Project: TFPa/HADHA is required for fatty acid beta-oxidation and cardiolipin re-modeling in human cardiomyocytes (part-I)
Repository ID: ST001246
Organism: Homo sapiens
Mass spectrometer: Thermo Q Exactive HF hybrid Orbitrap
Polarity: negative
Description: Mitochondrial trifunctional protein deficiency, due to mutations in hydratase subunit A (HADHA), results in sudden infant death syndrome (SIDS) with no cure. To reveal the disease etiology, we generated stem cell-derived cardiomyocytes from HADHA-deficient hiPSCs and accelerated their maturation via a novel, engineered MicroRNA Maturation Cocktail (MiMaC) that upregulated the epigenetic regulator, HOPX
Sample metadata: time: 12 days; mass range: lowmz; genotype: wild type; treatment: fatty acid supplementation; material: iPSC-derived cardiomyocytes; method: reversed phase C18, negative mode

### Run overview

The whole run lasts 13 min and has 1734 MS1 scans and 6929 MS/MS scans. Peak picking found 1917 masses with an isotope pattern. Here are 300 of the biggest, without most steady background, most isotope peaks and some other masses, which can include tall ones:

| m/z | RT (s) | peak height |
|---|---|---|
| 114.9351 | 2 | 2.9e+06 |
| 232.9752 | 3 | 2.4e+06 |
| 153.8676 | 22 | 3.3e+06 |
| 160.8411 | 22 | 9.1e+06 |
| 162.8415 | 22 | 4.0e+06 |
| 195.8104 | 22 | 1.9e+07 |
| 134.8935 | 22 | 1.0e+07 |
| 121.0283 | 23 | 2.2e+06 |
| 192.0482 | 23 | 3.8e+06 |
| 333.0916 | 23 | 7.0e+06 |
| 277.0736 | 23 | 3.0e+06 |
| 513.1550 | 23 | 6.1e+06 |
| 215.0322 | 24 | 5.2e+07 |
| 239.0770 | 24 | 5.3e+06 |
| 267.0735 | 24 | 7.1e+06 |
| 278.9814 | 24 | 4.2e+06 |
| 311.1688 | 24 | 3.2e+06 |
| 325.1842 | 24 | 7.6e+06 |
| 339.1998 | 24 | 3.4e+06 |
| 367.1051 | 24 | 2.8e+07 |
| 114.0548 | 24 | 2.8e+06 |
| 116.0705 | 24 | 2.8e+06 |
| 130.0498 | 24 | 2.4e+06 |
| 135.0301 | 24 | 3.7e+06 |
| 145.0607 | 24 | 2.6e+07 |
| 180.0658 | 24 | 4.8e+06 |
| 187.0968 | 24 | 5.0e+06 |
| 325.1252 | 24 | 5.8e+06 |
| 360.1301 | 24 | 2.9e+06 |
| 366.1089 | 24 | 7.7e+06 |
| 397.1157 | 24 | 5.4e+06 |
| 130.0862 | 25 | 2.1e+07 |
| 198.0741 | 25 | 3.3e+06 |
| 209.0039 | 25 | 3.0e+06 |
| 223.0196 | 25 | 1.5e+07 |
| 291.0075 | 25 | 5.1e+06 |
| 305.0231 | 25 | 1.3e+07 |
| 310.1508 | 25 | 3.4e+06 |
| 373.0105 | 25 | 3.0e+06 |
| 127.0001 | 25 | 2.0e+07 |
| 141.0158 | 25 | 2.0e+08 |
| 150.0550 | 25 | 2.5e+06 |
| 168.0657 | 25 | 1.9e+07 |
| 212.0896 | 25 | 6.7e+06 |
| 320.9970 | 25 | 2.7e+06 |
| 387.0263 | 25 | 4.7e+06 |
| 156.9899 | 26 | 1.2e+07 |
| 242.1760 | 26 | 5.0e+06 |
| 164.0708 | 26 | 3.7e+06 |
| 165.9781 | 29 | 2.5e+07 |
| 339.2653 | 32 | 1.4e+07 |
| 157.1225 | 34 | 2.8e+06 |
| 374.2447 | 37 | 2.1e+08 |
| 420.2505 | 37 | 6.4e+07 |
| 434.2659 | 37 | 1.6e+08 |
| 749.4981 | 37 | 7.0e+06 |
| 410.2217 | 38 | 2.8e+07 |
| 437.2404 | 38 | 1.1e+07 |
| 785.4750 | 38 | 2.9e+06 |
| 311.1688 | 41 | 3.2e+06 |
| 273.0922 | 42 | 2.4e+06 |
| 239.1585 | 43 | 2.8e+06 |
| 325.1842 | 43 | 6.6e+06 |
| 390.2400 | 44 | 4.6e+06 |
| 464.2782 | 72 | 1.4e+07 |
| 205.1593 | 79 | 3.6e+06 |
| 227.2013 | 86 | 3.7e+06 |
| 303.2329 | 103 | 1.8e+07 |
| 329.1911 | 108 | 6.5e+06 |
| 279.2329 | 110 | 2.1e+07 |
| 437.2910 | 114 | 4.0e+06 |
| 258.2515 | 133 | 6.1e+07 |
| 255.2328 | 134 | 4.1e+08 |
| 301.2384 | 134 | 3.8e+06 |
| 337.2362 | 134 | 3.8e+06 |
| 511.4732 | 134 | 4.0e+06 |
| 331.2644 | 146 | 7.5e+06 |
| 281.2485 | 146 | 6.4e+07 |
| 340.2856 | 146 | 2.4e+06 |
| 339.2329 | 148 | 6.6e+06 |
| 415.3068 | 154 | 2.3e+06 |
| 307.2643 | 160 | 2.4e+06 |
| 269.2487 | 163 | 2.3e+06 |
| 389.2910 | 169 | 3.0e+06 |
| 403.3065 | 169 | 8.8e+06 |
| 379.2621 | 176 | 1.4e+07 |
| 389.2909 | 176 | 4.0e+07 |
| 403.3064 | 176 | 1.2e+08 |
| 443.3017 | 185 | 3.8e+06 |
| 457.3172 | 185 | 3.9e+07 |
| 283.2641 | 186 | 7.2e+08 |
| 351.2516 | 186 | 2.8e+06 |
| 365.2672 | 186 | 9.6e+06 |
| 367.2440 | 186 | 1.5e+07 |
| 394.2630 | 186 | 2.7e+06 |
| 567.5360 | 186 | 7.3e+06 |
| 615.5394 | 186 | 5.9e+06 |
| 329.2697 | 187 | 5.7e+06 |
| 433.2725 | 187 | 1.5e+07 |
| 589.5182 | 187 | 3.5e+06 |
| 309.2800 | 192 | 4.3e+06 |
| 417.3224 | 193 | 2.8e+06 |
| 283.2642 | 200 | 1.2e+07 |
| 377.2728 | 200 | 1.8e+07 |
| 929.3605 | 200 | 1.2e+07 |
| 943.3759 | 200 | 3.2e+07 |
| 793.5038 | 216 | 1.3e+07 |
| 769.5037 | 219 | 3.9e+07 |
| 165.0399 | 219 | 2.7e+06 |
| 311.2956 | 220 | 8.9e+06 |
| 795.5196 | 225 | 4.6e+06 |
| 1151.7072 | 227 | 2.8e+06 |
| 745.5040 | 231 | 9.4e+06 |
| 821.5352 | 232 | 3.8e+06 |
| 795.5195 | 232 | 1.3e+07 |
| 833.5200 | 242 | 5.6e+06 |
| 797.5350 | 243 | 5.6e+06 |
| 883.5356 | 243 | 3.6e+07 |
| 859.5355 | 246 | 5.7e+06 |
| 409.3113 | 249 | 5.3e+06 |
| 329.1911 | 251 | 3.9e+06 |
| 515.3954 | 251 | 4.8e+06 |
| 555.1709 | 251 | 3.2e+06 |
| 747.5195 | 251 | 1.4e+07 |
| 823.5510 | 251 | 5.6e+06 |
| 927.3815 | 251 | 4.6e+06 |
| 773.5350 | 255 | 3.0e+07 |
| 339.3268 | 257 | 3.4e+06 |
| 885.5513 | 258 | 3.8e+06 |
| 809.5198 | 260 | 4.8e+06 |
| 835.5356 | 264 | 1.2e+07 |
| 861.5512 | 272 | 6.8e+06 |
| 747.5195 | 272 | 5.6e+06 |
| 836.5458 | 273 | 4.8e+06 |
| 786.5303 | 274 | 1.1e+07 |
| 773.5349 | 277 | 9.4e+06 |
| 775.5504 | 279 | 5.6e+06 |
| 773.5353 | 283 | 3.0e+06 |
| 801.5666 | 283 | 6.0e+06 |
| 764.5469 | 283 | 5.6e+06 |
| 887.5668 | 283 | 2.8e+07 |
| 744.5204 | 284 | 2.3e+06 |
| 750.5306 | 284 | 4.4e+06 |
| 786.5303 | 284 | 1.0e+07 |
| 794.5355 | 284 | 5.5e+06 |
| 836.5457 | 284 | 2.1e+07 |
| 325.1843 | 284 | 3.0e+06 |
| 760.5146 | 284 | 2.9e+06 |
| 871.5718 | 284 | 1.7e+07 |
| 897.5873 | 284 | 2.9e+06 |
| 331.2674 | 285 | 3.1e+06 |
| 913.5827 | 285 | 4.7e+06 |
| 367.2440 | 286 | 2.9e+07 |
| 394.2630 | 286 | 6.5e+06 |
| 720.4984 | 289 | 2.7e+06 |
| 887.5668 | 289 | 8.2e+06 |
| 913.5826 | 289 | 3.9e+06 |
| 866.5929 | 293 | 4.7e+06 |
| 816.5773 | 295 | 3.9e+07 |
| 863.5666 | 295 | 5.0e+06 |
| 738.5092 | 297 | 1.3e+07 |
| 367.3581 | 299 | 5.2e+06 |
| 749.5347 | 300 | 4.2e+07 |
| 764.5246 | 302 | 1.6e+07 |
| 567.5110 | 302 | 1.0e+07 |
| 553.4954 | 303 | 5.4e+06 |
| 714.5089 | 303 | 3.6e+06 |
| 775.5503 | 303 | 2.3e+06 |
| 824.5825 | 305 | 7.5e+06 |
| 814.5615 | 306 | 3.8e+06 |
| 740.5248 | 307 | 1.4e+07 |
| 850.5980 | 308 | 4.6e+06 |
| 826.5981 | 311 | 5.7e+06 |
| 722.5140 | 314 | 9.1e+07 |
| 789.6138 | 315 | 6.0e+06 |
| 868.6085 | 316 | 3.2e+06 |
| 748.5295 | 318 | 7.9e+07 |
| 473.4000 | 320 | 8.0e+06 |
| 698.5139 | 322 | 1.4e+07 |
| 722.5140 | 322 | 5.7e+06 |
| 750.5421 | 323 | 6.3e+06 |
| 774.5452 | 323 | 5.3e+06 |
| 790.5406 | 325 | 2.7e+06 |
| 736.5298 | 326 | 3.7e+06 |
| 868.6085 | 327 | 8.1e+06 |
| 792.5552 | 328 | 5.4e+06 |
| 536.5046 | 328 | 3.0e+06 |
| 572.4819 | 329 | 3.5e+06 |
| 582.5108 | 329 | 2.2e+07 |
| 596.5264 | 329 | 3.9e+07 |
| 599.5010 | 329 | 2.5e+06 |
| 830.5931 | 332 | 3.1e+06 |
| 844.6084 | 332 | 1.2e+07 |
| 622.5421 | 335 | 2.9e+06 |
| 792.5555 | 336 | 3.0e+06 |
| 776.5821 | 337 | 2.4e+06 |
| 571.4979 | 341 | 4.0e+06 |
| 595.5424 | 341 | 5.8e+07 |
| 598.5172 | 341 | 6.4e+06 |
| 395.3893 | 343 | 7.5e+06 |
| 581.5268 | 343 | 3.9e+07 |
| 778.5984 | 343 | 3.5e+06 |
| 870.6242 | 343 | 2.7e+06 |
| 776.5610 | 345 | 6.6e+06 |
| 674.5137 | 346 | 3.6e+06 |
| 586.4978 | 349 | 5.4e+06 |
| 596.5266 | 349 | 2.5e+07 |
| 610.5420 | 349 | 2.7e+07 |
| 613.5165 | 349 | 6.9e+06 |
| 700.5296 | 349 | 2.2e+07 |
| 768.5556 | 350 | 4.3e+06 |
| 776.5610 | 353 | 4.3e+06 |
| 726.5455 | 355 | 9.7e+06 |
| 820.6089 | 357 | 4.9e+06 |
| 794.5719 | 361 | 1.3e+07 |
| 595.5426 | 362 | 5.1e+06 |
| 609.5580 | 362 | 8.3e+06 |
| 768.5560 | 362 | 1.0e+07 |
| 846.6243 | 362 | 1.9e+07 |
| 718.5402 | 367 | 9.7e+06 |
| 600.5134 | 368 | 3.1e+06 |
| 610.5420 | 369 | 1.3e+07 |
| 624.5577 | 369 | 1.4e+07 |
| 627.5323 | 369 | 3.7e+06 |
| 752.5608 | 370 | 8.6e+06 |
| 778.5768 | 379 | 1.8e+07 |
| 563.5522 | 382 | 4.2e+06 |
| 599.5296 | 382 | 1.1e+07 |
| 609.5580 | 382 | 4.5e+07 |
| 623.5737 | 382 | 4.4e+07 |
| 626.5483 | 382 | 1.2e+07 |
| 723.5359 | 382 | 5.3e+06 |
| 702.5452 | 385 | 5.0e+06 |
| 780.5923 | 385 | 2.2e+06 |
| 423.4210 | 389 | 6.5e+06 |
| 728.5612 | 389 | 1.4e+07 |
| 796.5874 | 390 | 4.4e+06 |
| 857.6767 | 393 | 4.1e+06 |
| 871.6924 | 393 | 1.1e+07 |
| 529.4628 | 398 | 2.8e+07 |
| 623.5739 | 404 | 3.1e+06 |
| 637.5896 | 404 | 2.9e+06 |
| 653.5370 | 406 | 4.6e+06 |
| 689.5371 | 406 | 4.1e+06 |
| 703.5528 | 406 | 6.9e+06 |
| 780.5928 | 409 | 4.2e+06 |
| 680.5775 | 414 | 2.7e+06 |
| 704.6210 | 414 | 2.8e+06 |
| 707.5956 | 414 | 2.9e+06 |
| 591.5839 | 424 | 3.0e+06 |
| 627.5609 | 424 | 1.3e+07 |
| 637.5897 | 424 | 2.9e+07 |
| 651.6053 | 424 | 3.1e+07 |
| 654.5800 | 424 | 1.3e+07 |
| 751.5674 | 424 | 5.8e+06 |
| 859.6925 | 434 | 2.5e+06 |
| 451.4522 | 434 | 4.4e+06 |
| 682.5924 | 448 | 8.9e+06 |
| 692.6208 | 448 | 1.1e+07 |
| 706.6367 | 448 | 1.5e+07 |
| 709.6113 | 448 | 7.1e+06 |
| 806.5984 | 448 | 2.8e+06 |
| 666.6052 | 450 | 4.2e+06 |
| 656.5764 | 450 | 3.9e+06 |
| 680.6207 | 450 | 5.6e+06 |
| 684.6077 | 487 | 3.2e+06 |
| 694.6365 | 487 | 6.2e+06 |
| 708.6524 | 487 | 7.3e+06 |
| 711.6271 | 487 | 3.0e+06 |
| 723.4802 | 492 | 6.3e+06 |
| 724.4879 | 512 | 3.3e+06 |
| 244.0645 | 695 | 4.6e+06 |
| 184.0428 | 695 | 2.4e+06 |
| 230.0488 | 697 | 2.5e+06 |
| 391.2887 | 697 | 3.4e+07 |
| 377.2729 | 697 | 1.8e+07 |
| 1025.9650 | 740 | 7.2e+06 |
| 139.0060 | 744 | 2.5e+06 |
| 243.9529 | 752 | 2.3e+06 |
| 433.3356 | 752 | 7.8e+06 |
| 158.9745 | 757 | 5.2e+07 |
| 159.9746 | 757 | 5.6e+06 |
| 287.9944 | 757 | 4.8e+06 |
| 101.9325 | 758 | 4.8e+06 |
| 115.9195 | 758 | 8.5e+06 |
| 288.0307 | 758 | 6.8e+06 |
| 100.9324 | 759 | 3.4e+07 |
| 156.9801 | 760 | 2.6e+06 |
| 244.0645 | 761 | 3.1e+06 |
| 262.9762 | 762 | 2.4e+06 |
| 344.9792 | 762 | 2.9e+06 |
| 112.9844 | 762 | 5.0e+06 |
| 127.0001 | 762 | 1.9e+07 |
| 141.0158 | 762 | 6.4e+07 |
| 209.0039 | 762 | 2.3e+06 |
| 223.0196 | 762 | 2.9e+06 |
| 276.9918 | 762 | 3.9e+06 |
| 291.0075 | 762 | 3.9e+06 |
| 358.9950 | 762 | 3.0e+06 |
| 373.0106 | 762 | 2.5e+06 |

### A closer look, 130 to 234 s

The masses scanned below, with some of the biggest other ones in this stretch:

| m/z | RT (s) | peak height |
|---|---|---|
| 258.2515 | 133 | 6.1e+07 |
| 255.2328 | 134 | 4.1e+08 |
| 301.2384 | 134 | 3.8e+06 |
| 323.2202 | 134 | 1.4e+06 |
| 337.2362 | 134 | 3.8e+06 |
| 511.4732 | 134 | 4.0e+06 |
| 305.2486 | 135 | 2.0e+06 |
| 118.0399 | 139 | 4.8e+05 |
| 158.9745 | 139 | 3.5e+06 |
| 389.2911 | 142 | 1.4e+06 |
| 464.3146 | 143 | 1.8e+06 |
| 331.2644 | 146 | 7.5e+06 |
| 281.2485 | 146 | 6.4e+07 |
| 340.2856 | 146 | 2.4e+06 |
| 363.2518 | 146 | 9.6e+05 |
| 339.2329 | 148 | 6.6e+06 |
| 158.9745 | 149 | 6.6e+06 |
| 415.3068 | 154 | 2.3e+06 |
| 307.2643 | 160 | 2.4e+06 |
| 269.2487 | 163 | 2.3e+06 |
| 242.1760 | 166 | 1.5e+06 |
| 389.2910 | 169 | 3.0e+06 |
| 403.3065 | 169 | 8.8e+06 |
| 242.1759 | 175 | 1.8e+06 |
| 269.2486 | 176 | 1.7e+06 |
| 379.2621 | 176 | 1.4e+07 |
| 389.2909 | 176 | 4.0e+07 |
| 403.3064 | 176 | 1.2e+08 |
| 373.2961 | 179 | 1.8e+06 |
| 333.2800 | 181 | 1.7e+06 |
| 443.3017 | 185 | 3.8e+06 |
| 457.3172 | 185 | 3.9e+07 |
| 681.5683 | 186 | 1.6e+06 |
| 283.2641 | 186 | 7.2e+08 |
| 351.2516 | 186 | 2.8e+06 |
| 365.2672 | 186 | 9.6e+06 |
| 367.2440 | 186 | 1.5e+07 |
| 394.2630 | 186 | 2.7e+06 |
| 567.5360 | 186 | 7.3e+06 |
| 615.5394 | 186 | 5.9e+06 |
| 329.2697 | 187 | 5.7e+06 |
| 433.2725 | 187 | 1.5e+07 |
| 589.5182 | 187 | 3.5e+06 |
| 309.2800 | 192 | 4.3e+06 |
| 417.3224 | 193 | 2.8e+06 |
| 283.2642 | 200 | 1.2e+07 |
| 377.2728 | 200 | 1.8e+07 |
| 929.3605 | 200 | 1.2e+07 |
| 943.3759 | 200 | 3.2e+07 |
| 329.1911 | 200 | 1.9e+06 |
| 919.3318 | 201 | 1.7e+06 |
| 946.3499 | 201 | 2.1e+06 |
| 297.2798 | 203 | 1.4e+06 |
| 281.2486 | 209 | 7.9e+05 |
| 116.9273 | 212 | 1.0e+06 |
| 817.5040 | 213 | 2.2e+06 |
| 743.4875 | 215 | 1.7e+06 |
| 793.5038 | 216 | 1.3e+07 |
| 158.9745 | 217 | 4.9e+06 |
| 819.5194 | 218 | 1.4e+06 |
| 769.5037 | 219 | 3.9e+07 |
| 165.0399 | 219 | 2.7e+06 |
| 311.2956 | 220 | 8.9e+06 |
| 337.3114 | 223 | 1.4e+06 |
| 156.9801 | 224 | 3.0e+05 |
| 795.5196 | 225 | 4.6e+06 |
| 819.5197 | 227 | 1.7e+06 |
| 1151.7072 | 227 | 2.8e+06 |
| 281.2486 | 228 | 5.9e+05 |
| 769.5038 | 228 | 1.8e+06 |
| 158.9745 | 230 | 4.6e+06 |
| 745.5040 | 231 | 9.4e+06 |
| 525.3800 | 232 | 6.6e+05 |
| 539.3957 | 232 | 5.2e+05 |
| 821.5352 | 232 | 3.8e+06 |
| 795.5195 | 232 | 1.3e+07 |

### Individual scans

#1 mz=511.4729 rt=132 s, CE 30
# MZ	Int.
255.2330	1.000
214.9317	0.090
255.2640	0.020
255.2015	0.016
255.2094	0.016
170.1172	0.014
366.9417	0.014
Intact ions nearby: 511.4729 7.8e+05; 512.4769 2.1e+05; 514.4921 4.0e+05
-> Ion formula probably C32H63O4-. Estimated probability 0.76.
Peak formulas, by exact mass: 255.2330 C16H31O2-

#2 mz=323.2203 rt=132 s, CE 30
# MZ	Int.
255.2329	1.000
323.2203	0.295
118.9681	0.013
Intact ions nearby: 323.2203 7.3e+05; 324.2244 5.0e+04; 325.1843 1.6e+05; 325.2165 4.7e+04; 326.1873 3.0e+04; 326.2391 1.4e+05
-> C17H32NaO4-; most likely C17H34O4 as [M+Na-2H]-. No structure assigned. This ion alone may not settle the call. Estimated probability 0.89.
Peak formulas, by exact mass: 323.2203 C17H32NaO4- (precursor); 255.2329 C16H31O2- (loss of CHNaO2)

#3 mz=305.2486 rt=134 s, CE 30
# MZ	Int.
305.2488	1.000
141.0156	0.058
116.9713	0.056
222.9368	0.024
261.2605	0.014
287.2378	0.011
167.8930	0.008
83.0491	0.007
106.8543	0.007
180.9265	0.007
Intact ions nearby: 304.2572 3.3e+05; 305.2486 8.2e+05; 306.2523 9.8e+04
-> Ion formula C20H33O2-; adduct and structure open. A better scan would help confirm this.

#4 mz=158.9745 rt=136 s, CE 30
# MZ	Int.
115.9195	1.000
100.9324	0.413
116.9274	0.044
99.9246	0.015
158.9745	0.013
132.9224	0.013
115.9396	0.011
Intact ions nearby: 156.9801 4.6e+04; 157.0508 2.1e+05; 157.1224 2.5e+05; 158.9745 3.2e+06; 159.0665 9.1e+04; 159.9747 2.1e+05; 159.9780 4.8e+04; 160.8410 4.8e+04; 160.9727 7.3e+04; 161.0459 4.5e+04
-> Likely inorganic or metal-containing ion. Estimated probability 0.80.

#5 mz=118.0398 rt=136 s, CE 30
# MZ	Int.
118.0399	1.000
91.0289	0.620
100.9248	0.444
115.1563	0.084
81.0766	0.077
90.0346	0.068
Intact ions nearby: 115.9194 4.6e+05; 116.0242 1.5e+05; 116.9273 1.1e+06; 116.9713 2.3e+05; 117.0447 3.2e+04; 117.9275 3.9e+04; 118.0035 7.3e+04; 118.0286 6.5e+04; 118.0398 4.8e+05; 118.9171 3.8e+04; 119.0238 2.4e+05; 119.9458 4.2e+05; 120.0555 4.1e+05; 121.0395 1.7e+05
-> Precursor loses HCN to 91.0289.

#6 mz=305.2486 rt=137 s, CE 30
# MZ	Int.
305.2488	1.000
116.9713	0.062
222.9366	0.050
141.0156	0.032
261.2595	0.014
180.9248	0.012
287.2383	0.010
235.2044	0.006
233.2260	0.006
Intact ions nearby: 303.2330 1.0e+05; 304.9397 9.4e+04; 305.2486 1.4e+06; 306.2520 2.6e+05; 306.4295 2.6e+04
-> Ion formula C20H33O2-; adduct and structure open.

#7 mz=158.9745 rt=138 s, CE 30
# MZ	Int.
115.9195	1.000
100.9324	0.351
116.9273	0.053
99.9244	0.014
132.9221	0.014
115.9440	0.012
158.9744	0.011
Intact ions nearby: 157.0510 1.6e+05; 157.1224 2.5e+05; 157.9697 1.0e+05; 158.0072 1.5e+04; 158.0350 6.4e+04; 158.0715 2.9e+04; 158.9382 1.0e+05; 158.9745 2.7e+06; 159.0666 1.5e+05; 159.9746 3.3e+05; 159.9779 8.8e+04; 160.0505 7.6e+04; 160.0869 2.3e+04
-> Likely inorganic or metal-containing ion. Estimated probability 0.80.

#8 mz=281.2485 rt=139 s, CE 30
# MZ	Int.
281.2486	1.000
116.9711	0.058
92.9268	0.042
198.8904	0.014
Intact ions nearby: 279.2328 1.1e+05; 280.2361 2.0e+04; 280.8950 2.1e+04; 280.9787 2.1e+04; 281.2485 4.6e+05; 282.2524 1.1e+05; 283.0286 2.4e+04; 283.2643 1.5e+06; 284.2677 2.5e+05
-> Likely inorganic or metal-containing ion. Estimated probability 0.80.

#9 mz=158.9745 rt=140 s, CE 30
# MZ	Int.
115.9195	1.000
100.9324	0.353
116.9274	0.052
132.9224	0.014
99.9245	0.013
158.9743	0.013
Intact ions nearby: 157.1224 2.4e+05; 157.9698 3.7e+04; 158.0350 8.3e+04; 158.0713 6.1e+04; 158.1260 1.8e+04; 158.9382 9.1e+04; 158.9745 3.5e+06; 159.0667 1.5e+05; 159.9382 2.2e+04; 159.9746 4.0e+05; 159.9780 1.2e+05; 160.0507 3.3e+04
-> Likely inorganic or metal-containing ion. Estimated probability 0.80.

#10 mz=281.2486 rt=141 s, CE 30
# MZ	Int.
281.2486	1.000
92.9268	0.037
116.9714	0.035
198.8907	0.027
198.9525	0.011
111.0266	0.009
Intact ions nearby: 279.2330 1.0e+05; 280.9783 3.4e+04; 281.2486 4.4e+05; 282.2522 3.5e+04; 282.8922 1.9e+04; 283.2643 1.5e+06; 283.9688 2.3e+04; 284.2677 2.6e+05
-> Likely inorganic or metal-containing ion. Estimated probability 0.80.

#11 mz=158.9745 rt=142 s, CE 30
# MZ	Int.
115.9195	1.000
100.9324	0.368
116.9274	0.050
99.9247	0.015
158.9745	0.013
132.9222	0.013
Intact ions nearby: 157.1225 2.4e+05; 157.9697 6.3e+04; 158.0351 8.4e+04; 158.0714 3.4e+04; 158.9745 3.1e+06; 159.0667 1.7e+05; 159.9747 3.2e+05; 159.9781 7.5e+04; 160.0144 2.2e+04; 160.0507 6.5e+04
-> Likely inorganic or metal-containing ion. Estimated probability 0.80.

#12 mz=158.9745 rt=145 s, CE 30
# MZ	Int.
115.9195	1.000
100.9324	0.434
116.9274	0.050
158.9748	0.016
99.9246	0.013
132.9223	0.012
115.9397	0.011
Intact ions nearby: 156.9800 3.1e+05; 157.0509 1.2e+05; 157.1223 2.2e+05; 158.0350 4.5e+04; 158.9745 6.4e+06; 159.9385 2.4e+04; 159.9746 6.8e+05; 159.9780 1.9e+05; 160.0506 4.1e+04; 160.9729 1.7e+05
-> Likely inorganic or metal-containing ion. Estimated probability 0.80.

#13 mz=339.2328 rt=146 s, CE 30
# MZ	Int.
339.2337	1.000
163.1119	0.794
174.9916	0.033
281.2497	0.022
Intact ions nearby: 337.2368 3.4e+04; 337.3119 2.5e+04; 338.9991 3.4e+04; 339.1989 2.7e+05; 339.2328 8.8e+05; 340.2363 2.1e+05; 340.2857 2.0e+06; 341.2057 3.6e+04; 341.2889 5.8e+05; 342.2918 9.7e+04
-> Tentatively 2,2`-Methylenebis(6-tert-butyl-p-cresol), Cc1cc(Cc2cc(C)cc(C(C)(C)C)c2O)c(O)c(C(C)(C)C)c1 (C23H32O2, [M-H]-). A better scan would help confirm this. Estimated probability 0.69.
Peak formulas, by exact mass: 339.2337 C23H31O2- (precursor); 163.1119 C11H15O- (loss of C12H16O)
Ranked candidates for C23H32O2 [M-H]-: 2,2`-Methylenebis(6-tert-butyl-p-cresol), Cc1cc(Cc2cc(C)cc(C(C)(C)C)c2O)c(O)c(C(C)(C)C)c1: 69%; not listed: 31%

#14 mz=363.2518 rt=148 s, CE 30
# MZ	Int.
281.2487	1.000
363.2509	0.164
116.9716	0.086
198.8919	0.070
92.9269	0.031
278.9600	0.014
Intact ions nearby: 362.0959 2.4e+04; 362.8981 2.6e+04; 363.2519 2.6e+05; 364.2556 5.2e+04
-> Tentative formulas, best first: C20H34F3O2- 0.96. If right, neutral C20H35F3O2, [M-H]-.

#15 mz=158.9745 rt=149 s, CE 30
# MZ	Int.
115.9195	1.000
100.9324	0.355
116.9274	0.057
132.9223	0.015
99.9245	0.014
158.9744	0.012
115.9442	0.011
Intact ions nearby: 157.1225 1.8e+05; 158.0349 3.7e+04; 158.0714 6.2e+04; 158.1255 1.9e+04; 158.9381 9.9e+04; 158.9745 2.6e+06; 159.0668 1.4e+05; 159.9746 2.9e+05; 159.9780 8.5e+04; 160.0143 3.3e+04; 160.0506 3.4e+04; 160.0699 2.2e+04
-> Likely inorganic or metal-containing ion. Estimated probability 0.80.

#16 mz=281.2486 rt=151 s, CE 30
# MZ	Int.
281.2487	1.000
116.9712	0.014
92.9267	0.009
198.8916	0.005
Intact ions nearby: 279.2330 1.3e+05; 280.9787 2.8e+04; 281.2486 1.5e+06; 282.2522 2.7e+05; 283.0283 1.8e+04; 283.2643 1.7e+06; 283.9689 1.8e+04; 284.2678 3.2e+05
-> Ion formula probably C18H33O2-.

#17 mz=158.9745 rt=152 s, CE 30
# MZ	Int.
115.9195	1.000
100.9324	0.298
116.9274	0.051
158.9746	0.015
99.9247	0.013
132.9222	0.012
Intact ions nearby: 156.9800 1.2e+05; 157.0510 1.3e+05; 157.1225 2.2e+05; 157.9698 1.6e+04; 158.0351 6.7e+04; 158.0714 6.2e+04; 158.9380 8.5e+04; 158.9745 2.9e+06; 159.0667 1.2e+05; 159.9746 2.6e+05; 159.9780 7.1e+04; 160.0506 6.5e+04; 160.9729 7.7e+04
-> Likely inorganic or metal-containing ion. Estimated probability 0.80.

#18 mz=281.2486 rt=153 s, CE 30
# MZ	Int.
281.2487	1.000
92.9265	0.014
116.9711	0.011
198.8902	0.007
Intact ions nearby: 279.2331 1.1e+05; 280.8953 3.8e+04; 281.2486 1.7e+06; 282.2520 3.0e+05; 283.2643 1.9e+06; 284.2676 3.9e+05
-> Ion formula probably C18H33O2-.

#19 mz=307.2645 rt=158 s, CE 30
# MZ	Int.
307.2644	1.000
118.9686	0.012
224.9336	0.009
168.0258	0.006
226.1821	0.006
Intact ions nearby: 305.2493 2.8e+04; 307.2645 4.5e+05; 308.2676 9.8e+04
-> Ion formula probably C20H35O2-.

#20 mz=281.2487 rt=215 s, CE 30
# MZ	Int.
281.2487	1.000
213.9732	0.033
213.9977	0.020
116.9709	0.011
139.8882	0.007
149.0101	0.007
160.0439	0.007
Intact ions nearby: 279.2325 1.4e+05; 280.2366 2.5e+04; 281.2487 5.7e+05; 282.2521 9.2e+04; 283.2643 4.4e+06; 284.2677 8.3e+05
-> Likely inorganic or metal-containing ion. A better scan would help confirm this. Estimated probability 0.78.

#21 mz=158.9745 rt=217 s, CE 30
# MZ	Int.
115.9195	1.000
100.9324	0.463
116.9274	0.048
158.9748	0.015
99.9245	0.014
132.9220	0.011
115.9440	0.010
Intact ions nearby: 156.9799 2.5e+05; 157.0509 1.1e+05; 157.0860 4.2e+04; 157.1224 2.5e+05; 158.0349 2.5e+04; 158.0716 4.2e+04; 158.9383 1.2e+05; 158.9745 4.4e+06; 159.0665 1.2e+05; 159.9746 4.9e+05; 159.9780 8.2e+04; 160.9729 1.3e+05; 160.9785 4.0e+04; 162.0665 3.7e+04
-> Likely inorganic or metal-containing ion. Estimated probability 0.80.

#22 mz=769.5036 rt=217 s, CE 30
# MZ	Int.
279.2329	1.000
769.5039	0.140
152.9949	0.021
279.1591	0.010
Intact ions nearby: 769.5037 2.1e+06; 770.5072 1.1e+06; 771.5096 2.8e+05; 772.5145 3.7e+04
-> C42H74O10P-; most likely C42H75O10P as [M-H]-. No structure assigned. Estimated probability 0.78.
Peak formulas, by exact mass: 769.5039 C42H74O10P- (precursor); 279.2329 C18H31O2-

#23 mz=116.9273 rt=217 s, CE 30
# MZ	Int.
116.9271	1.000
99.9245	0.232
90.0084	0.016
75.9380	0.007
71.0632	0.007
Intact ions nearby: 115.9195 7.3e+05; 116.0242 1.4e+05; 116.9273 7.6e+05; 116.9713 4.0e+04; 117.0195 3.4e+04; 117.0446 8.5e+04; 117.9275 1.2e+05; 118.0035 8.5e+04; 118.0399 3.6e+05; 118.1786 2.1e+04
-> Likely inorganic or metal-containing ion. Estimated probability 0.65.

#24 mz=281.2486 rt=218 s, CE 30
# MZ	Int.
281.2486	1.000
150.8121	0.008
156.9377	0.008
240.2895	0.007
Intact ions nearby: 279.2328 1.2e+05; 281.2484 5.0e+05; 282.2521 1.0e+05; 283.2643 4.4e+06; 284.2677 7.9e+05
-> Ion formula C18H33O2-; adduct and structure open. May be an in-source fragment.

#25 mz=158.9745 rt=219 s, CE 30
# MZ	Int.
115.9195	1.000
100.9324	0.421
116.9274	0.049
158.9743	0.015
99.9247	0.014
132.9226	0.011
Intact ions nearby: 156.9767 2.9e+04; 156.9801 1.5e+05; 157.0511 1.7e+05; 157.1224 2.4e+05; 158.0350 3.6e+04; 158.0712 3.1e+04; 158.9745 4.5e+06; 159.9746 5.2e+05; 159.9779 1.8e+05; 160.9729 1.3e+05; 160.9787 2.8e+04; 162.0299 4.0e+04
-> Likely inorganic or metal-containing ion. Estimated probability 0.80.

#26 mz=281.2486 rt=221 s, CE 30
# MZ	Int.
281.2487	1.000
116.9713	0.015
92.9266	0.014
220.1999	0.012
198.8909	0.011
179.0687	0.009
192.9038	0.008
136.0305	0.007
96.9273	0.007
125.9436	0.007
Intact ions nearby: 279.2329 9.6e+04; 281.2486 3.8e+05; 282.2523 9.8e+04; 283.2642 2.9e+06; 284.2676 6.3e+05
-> Likely inorganic or metal-containing ion. A better scan would help confirm this. Estimated probability 0.78.

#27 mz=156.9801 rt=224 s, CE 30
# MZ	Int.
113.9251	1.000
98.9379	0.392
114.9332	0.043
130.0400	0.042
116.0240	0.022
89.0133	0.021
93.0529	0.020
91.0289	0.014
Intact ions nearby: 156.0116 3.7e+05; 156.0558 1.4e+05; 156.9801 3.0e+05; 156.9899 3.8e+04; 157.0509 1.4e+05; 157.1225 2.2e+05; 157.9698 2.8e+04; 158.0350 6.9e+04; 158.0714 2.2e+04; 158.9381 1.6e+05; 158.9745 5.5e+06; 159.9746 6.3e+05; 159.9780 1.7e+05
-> Likely inorganic or metal-containing ion. Estimated probability 0.80. The spectrum may be mixed.

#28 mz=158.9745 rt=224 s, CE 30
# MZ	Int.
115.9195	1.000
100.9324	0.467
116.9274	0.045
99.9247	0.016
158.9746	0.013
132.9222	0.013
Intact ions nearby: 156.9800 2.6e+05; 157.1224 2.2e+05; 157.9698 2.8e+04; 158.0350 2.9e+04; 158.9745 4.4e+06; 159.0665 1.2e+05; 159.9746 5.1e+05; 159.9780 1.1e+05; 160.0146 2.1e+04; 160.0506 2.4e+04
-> Likely inorganic or metal-containing ion. Estimated probability 0.80.

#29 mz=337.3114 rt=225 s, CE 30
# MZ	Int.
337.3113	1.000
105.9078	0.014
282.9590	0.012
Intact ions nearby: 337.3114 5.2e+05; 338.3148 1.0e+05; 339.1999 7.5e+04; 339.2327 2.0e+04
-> Ion formula probably C22H41O2-. A better scan would help confirm this.

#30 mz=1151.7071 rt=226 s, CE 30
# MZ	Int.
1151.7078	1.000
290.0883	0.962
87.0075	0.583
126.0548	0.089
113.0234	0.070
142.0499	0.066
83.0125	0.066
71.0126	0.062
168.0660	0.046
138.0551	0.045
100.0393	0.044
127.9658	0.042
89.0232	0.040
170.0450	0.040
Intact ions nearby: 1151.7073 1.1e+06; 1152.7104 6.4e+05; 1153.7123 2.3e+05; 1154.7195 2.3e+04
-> C57H103N2O21-; most likely C57H104N2O21 as [M-H]-. No structure assigned. Estimated probability 0.94.
Peak formulas, by exact mass: 1151.7078 C57H103N2O21- (precursor); 290.0883 C11H16NO8-; 170.0450 C7H8NO4-; 168.0660 C8H10NO3-; 142.0499 C6H8NO3-; 138.0551 C7H8NO2-; 113.0234 C5H5O3-

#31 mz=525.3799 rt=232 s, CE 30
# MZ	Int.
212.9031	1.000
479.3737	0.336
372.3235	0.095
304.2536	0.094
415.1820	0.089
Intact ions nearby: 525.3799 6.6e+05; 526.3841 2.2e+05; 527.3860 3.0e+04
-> Ion formula probably C30H53O7-. A better scan would help confirm this. Much of the strong signal is not assigned to this ion.

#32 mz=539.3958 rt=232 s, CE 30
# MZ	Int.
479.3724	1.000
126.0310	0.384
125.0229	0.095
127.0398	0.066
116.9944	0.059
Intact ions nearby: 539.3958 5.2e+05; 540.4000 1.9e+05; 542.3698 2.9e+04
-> Ion formula probably C31H55O7-.

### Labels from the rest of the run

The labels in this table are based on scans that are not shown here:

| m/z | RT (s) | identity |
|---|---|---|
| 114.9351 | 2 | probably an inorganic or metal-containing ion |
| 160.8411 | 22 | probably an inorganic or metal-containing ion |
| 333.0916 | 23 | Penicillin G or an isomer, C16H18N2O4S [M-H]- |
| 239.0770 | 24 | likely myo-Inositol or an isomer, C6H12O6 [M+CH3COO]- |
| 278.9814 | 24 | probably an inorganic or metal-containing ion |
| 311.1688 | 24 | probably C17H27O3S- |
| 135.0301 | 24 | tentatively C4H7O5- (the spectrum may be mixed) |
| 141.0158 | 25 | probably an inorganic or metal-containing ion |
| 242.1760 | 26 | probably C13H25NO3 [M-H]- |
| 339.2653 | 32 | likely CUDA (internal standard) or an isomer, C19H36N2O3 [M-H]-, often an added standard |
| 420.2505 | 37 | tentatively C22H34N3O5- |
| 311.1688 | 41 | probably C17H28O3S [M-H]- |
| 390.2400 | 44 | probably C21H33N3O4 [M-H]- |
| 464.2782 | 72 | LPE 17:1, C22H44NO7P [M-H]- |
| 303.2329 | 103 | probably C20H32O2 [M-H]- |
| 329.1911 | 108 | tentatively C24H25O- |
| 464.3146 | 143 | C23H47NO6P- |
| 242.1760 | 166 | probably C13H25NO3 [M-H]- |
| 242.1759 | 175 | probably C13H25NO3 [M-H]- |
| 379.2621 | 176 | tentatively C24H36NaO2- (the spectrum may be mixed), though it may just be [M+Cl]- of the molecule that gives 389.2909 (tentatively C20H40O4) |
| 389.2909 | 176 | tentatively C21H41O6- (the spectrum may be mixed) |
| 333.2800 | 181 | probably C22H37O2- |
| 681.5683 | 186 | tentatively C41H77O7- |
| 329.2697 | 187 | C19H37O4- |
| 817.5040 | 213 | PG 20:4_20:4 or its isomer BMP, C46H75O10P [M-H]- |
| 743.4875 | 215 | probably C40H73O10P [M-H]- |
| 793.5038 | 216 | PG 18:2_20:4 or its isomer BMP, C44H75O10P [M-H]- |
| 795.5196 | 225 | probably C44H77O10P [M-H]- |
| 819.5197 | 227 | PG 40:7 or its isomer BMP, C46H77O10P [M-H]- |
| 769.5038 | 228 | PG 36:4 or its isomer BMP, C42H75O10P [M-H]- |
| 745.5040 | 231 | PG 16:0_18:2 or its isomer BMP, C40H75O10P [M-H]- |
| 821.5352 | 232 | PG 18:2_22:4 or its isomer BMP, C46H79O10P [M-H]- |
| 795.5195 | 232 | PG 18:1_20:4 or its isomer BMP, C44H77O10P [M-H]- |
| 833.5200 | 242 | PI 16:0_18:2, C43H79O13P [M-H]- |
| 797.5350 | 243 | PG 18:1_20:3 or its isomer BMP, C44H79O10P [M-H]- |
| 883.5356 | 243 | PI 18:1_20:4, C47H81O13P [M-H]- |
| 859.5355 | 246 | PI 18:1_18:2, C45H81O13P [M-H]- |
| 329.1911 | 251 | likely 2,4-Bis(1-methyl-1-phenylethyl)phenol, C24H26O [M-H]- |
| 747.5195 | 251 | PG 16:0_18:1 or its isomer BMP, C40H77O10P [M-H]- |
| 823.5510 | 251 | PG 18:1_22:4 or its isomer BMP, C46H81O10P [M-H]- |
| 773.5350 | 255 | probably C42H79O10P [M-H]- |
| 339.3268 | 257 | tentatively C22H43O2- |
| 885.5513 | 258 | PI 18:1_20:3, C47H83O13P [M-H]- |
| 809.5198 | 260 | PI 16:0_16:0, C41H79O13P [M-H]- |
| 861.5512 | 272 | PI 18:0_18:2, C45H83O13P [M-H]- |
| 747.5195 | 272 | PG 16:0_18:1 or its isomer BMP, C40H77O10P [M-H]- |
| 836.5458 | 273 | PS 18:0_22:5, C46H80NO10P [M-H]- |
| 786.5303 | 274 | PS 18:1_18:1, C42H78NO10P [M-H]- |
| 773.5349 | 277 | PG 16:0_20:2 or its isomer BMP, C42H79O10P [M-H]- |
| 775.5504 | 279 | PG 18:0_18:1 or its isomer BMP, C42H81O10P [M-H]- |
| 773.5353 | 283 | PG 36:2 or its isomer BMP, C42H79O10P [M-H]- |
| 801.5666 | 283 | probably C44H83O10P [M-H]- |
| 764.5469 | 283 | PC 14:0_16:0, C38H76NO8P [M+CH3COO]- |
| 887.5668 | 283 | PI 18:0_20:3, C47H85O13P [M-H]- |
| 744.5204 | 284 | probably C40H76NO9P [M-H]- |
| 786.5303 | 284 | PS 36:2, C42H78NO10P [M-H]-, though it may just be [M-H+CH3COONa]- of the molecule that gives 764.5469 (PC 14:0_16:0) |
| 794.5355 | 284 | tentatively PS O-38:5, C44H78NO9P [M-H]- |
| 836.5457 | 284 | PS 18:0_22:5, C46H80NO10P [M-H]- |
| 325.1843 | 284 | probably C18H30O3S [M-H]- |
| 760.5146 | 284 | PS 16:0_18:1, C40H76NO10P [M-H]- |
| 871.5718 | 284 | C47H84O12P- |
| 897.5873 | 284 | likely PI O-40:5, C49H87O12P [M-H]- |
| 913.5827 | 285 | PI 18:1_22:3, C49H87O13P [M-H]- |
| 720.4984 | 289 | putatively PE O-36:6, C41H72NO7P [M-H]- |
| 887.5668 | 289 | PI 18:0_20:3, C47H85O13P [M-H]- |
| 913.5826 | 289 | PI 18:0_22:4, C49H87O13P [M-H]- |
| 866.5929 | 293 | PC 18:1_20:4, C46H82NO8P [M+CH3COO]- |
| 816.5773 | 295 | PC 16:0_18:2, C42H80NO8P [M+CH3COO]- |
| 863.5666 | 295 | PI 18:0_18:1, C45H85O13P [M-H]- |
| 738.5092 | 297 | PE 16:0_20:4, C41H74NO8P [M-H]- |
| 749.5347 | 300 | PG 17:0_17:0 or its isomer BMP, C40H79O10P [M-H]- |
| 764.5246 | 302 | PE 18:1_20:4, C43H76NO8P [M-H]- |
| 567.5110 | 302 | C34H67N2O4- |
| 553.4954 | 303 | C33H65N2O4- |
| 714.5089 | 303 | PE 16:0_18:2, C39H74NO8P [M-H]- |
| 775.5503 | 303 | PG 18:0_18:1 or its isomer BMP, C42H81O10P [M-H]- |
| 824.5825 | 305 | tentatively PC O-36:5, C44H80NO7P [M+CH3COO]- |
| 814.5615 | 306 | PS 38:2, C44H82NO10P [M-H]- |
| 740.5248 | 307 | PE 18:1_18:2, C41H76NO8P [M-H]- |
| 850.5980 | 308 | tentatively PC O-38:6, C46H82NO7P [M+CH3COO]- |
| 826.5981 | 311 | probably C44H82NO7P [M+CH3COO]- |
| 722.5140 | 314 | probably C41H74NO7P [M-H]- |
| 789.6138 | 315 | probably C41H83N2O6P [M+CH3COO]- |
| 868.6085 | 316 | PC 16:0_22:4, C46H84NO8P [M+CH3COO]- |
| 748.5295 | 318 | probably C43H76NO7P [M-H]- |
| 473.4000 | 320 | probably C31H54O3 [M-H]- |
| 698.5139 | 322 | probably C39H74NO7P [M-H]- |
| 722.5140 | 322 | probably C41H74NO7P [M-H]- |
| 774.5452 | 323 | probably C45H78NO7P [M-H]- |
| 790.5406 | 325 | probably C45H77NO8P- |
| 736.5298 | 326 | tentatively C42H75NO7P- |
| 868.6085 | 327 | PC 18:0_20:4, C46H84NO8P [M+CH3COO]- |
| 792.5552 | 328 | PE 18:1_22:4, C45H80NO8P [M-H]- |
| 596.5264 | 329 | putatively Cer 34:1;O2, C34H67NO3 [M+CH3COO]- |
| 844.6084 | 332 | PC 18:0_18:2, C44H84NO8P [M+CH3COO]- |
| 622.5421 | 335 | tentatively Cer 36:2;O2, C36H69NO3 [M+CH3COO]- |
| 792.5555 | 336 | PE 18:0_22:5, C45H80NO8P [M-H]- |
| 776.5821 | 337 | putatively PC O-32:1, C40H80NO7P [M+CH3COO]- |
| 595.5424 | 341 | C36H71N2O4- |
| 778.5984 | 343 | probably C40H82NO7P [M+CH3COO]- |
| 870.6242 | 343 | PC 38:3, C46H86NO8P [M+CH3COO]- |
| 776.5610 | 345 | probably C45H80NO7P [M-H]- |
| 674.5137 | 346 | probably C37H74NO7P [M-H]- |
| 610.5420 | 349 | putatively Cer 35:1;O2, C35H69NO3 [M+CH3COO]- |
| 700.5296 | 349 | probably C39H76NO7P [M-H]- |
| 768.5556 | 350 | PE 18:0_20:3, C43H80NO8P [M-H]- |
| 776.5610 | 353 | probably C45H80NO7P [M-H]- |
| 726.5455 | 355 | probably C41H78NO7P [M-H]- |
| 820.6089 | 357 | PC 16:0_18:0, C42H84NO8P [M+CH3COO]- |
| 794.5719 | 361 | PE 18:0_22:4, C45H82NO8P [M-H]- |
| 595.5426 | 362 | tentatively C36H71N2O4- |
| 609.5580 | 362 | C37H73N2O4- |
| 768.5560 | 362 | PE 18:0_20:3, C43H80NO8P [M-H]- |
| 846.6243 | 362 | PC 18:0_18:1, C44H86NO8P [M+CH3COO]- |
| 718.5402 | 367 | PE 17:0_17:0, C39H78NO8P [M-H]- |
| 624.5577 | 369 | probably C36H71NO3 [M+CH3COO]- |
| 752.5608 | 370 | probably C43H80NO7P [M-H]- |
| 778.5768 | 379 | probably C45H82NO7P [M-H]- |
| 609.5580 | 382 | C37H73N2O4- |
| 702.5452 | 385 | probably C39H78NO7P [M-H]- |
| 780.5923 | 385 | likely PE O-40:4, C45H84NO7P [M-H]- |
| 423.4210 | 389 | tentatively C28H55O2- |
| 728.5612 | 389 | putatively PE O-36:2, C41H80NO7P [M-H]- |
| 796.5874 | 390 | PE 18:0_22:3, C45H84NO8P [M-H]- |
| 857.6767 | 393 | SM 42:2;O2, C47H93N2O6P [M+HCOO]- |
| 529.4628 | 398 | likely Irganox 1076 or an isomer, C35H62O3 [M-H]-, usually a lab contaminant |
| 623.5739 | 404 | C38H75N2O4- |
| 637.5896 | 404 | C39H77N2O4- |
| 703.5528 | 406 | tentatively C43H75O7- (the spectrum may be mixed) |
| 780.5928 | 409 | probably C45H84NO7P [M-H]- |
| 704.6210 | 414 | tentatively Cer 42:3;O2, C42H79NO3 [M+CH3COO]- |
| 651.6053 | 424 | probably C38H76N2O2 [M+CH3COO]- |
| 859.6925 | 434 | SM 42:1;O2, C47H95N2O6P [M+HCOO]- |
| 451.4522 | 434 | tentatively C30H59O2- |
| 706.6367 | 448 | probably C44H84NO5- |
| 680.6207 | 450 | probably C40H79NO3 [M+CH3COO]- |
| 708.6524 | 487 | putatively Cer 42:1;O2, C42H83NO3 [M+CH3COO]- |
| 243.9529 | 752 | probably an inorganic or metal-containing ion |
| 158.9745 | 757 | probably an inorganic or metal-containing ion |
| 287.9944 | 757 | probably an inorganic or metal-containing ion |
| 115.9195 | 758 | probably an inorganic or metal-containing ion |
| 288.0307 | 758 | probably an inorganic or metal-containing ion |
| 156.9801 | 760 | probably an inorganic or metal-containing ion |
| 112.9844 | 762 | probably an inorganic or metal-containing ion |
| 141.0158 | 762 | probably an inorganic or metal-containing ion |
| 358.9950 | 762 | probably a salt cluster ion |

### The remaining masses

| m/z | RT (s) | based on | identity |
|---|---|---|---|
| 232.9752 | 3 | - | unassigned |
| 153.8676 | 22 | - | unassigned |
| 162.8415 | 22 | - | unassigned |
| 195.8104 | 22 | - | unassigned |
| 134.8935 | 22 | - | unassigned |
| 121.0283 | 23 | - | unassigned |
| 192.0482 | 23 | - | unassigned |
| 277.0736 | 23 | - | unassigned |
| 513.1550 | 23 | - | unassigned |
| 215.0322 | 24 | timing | probably [M+Cl]- of the molecule that gives 239.0770 (likely myo-Inositol or an isomer) |
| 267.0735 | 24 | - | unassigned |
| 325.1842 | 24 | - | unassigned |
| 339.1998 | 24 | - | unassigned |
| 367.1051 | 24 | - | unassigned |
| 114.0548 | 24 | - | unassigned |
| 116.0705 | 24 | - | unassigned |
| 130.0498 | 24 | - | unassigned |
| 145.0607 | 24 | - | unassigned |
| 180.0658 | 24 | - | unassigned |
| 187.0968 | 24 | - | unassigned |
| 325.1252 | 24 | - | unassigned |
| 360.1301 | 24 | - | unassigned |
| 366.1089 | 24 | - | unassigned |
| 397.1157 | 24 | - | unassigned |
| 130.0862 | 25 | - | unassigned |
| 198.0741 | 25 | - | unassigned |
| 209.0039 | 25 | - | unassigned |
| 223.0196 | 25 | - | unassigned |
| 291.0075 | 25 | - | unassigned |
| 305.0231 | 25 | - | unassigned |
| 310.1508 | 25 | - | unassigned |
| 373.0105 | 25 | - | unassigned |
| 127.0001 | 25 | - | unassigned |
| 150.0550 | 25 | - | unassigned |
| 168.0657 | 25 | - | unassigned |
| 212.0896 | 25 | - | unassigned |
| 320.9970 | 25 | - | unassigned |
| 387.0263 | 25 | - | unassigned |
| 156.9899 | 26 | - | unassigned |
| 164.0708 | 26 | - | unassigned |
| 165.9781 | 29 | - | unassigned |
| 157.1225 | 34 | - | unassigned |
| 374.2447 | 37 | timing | probably [M-H]- of the molecule that gives 420.2505 (tentatively C21H33N3O3) |
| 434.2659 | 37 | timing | probably [M+CH3COO]- of the molecule that gives 420.2505 (tentatively C21H33N3O3) |
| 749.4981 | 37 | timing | probably [2M-H]- of the molecule that gives 420.2505 (tentatively C21H33N3O3) |
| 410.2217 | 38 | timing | probably [M+Cl]- of the molecule that gives 420.2505 (tentatively C21H33N3O3) |
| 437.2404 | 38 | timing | probably [M+NO3]- of the molecule that gives 420.2505 (tentatively C21H33N3O3) |
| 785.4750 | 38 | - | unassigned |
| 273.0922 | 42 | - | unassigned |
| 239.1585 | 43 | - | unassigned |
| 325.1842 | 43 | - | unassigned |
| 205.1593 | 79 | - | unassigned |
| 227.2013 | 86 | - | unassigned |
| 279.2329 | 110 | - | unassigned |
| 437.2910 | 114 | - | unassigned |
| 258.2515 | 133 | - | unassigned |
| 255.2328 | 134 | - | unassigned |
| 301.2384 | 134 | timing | probably [M-H]- of the molecule that gives 323.2202 (C17H34O4) |
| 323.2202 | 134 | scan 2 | probably C17H34O4 [M+Na-2H]- |
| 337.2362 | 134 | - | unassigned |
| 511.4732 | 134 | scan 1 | tentatively C32H63O4- |
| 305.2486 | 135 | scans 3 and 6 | probably C20H33O2- |
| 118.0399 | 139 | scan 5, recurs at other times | unassigned (perhaps background, or a peak's tail) |
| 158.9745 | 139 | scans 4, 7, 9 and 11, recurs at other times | probably an inorganic or metal-containing ion (perhaps background, or a peak's tail) |
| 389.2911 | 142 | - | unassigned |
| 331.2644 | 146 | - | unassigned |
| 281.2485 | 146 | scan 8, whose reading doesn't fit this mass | unassigned |
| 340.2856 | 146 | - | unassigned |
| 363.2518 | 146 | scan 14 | unassigned |
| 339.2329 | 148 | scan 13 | tentatively 2,2`-Methylenebis(6-tert-butyl-p-cresol), C23H32O2 [M-H]-, usually a lab contaminant |
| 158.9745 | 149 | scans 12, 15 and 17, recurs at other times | probably an inorganic or metal-containing ion (perhaps background, or a peak's tail) |
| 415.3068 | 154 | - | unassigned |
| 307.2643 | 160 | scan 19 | tentatively C20H35O2- |
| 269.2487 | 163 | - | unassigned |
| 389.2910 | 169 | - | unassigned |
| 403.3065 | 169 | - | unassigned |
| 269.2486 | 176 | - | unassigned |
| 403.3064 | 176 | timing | probably [M+CH3COO]- of the molecule that gives 389.2909 (tentatively C20H40O4) |
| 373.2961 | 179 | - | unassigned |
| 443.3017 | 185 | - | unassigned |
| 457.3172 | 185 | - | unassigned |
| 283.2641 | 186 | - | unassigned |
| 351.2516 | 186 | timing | probably [M-H+HCOONa]- of the molecule that gives 329.2697 (C18H36O2) |
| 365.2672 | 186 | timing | probably [M-H+CH3COONa]- of the molecule that gives 329.2697 (C18H36O2) |
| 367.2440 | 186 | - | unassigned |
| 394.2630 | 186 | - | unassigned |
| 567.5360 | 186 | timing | probably [2M-H]- of the molecule that gives 329.2697 (C18H36O2) |
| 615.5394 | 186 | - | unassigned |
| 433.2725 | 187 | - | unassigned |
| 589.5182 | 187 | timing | probably [2M+Na-2H]- of the molecule that gives 329.2697 (C18H36O2) |
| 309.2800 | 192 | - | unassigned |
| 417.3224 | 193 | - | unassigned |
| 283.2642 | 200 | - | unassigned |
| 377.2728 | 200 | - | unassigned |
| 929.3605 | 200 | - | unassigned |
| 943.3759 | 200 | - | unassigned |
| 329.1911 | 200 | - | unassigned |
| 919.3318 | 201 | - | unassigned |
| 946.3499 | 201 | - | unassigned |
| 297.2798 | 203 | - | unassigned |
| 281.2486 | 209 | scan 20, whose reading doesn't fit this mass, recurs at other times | unassigned (perhaps background, or a peak's tail) |
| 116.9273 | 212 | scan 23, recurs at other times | probably an inorganic or metal-containing ion (perhaps background, or a peak's tail) |
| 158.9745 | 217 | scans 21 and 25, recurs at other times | probably an inorganic or metal-containing ion (perhaps background, or a peak's tail) |
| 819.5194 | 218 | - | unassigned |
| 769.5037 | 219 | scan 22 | probably C42H75O10P [M-H]- |
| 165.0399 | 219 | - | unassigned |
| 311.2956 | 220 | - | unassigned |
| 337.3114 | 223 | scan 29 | tentatively C22H41O2- |
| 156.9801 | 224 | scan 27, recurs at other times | probably an inorganic or metal-containing ion (perhaps background, or a peak's tail) |
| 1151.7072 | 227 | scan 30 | probably C57H104N2O21 [M-H]- |
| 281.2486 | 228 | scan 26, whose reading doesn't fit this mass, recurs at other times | unassigned (perhaps background, or a peak's tail) |
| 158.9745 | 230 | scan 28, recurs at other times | probably an inorganic or metal-containing ion (perhaps background, or a peak's tail) |
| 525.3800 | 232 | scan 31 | tentatively C30H53O7- (the spectrum may be mixed) |
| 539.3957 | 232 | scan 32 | tentatively C31H55O7- |
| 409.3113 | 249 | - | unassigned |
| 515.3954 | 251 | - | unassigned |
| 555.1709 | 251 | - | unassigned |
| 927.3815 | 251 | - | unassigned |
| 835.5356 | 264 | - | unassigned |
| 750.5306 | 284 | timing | probably [M+HCOO]- of the molecule that gives 764.5469 (PC 14:0_16:0) |
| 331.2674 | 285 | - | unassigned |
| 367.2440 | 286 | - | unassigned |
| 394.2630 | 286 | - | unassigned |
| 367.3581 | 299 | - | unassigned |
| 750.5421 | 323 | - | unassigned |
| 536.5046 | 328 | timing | probably [M-H]- of the molecule that gives 596.5264 (putatively Cer 34:1;O2) |
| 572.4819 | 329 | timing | probably [M+Cl]- of the molecule that gives 596.5264 (putatively Cer 34:1;O2) |
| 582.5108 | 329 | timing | probably [M+HCOO]- of the molecule that gives 596.5264 (putatively Cer 34:1;O2) |
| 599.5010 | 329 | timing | probably [M+NO3]- of the molecule that gives 596.5264 (putatively Cer 34:1;O2) |
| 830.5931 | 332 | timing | probably [M+HCOO]- of the molecule that gives 844.6084 (PC 18:0_18:2) |
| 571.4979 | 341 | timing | probably [M+Cl]- of the molecule that gives 595.5424 (C34H68N2O2) |
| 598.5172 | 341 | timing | probably [M+NO3]- of the molecule that gives 595.5424 (C34H68N2O2) |
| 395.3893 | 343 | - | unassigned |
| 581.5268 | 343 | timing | probably [M+HCOO]- of the molecule that gives 595.5424 (C34H68N2O2) |
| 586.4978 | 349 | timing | probably [M+Cl]- of the molecule that gives 610.5420 (putatively Cer 35:1;O2) |
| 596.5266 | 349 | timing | probably [M+HCOO]- of the molecule that gives 610.5420 (putatively Cer 35:1;O2) |
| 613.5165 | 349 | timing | probably [M+NO3]- of the molecule that gives 610.5420 (putatively Cer 35:1;O2) |
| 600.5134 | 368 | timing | probably [M+Cl]- of the molecule that gives 624.5577 (C36H71NO3) |
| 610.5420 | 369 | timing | probably [M+HCOO]- of the molecule that gives 624.5577 (C36H71NO3) |
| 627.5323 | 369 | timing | probably [M+NO3]- of the molecule that gives 624.5577 (C36H71NO3) |
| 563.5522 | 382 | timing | probably [M-H]- of the molecule that gives 609.5580 (C36H72N2O2) |
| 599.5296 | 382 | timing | probably [M+Cl]- of the molecule that gives 609.5580 (C36H72N2O2) |
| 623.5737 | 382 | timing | probably [M+CH3COO]- of the molecule that gives 609.5580 (C36H72N2O2) |
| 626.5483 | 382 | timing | probably [M+NO3]- of the molecule that gives 609.5580 (C36H72N2O2) |
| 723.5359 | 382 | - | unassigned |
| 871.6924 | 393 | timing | probably [M+CH3COO]- of the molecule that gives 857.6767 (SM 42:2;O2) |
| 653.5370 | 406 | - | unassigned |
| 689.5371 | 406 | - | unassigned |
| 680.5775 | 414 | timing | probably [M+Cl]- of the molecule that gives 704.6210 (tentatively Cer 42:3;O2) |
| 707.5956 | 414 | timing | probably [M+NO3]- of the molecule that gives 704.6210 (tentatively Cer 42:3;O2) |
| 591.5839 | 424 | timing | probably [M-H]- of the molecule that gives 651.6053 (C38H76N2O2) |
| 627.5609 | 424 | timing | probably [M+Cl]- of the molecule that gives 651.6053 (C38H76N2O2) |
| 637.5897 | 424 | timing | probably [M+HCOO]- of the molecule that gives 651.6053 (C38H76N2O2) |
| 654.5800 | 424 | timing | probably [M+NO3]- of the molecule that gives 651.6053 (C38H76N2O2) |
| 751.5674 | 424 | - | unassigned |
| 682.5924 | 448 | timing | probably [M+Cl]- of the molecule that gives 706.6367 (C42H81NO3) |
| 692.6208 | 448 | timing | probably [M+HCOO]- of the molecule that gives 706.6367 (C42H81NO3) |
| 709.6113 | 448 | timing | probably [M+NO3]- of the molecule that gives 706.6367 (C42H81NO3) |
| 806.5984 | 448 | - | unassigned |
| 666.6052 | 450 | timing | probably [M+HCOO]- of the molecule that gives 680.6207 (C40H79NO3) |
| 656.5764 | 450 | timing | probably [M+Cl]- of the molecule that gives 680.6207 (C40H79NO3) |
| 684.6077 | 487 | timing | probably [M+Cl]- of the molecule that gives 708.6524 (putatively Cer 42:1;O2) |
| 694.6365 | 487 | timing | probably [M+HCOO]- of the molecule that gives 708.6524 (putatively Cer 42:1;O2) |
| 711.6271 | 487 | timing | probably [M+NO3]- of the molecule that gives 708.6524 (putatively Cer 42:1;O2) |
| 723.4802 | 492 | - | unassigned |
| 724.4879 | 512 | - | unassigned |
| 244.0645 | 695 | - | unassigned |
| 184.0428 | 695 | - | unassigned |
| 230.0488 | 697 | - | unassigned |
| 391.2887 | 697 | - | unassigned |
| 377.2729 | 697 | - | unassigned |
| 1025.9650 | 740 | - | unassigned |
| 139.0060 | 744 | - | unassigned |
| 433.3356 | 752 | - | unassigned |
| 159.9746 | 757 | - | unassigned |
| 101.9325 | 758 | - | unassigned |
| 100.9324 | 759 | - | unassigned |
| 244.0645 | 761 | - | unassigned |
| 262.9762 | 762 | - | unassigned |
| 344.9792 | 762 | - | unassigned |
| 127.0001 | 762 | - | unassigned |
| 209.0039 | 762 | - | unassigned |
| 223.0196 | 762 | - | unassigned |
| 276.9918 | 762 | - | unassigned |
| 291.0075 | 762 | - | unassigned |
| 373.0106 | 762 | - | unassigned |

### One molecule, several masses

- At 24 s, 2 masses probably come from one molecule, likely myo-Inositol or an isomer (C6H12O6): 239.0770 [M+CH3COO]- and 215.0322 [M+Cl]-.
- At 37 s, 6 masses probably come from one molecule, C21H33N3O3: 420.2505 [M+HCOO]-, 374.2447 [M-H]-, 434.2659 [M+CH3COO]-, 410.2217 [M+Cl]-, 437.2404 [M+NO3]- and 749.4981 [2M-H]-.
- At 134 s, 2 masses probably come from one molecule, C17H34O4: 323.2202 [M+Na-2H]- and 301.2384 [M-H]-.
- At 176 s, 2 masses probably come from one molecule, C20H40O4: 389.2909 [M+HCOO]- and 403.3064 [M+CH3COO]-.
- At 187 s, 5 masses probably come from one molecule, C18H36O2: 329.2697 [M+HCOO]-, 351.2516 [M-H+HCOONa]-, 365.2672 [M-H+CH3COONa]-, 567.5360 [2M-H]- and 589.5182 [2M+Na-2H]-.
- At 283 s, 2 masses probably come from one molecule, PC 14:0_16:0 (C38H76NO8P): 764.5469 [M+CH3COO]- and 750.5306 [M+HCOO]-.
- At 329 s, 5 masses probably come from one molecule, putatively Cer 34:1;O2 (C34H67NO3): 596.5264 [M+CH3COO]-, 536.5046 [M-H]-, 582.5108 [M+HCOO]-, 572.4819 [M+Cl]- and 599.5010 [M+NO3]-.
- At 332 s, 2 masses probably come from one molecule, PC 18:0_18:2 (C44H84NO8P): 844.6084 [M+CH3COO]- and 830.5931 [M+HCOO]-.
- At 341 s, 4 masses probably come from one molecule, C34H68N2O2: 595.5424 [M+CH3COO]-, 581.5268 [M+HCOO]-, 571.4979 [M+Cl]- and 598.5172 [M+NO3]-.
- At 349 s, 4 masses probably come from one molecule, putatively Cer 35:1;O2 (C35H69NO3): 610.5420 [M+CH3COO]-, 596.5266 [M+HCOO]-, 586.4978 [M+Cl]- and 613.5165 [M+NO3]-.
- At 369 s, 4 masses probably come from one molecule, C36H71NO3: 624.5577 [M+CH3COO]-, 610.5420 [M+HCOO]-, 600.5134 [M+Cl]- and 627.5323 [M+NO3]-.
- At 382 s, 5 masses probably come from one molecule, C36H72N2O2: 609.5580 [M+HCOO]-, 563.5522 [M-H]-, 623.5737 [M+CH3COO]-, 599.5296 [M+Cl]- and 626.5483 [M+NO3]-.
- At 393 s, 2 masses probably come from one molecule, SM 42:2;O2 (C47H93N2O6P): 857.6767 [M+HCOO]- and 871.6924 [M+CH3COO]-.
- At 414 s, 3 masses probably come from one molecule, tentatively Cer 42:3;O2 (C42H79NO3): 704.6210 [M+CH3COO]-, 680.5775 [M+Cl]- and 707.5956 [M+NO3]-.
- At 424 s, 5 masses probably come from one molecule, C38H76N2O2: 651.6053 [M+CH3COO]-, 591.5839 [M-H]-, 637.5897 [M+HCOO]-, 627.5609 [M+Cl]- and 654.5800 [M+NO3]-.
- At 448 s, 4 masses probably come from one molecule, C42H81NO3: 706.6367 [M+CH3COO]-, 692.6208 [M+HCOO]-, 682.5924 [M+Cl]- and 709.6113 [M+NO3]-.
- At 450 s, 3 masses probably come from one molecule, C40H79NO3: 680.6207 [M+CH3COO]-, 666.6052 [M+HCOO]- and 656.5764 [M+Cl]-.
- At 487 s, 4 masses probably come from one molecule, putatively Cer 42:1;O2 (C42H83NO3): 708.6524 [M+CH3COO]-, 694.6365 [M+HCOO]-, 684.6077 [M+Cl]- and 711.6271 [M+NO3]-.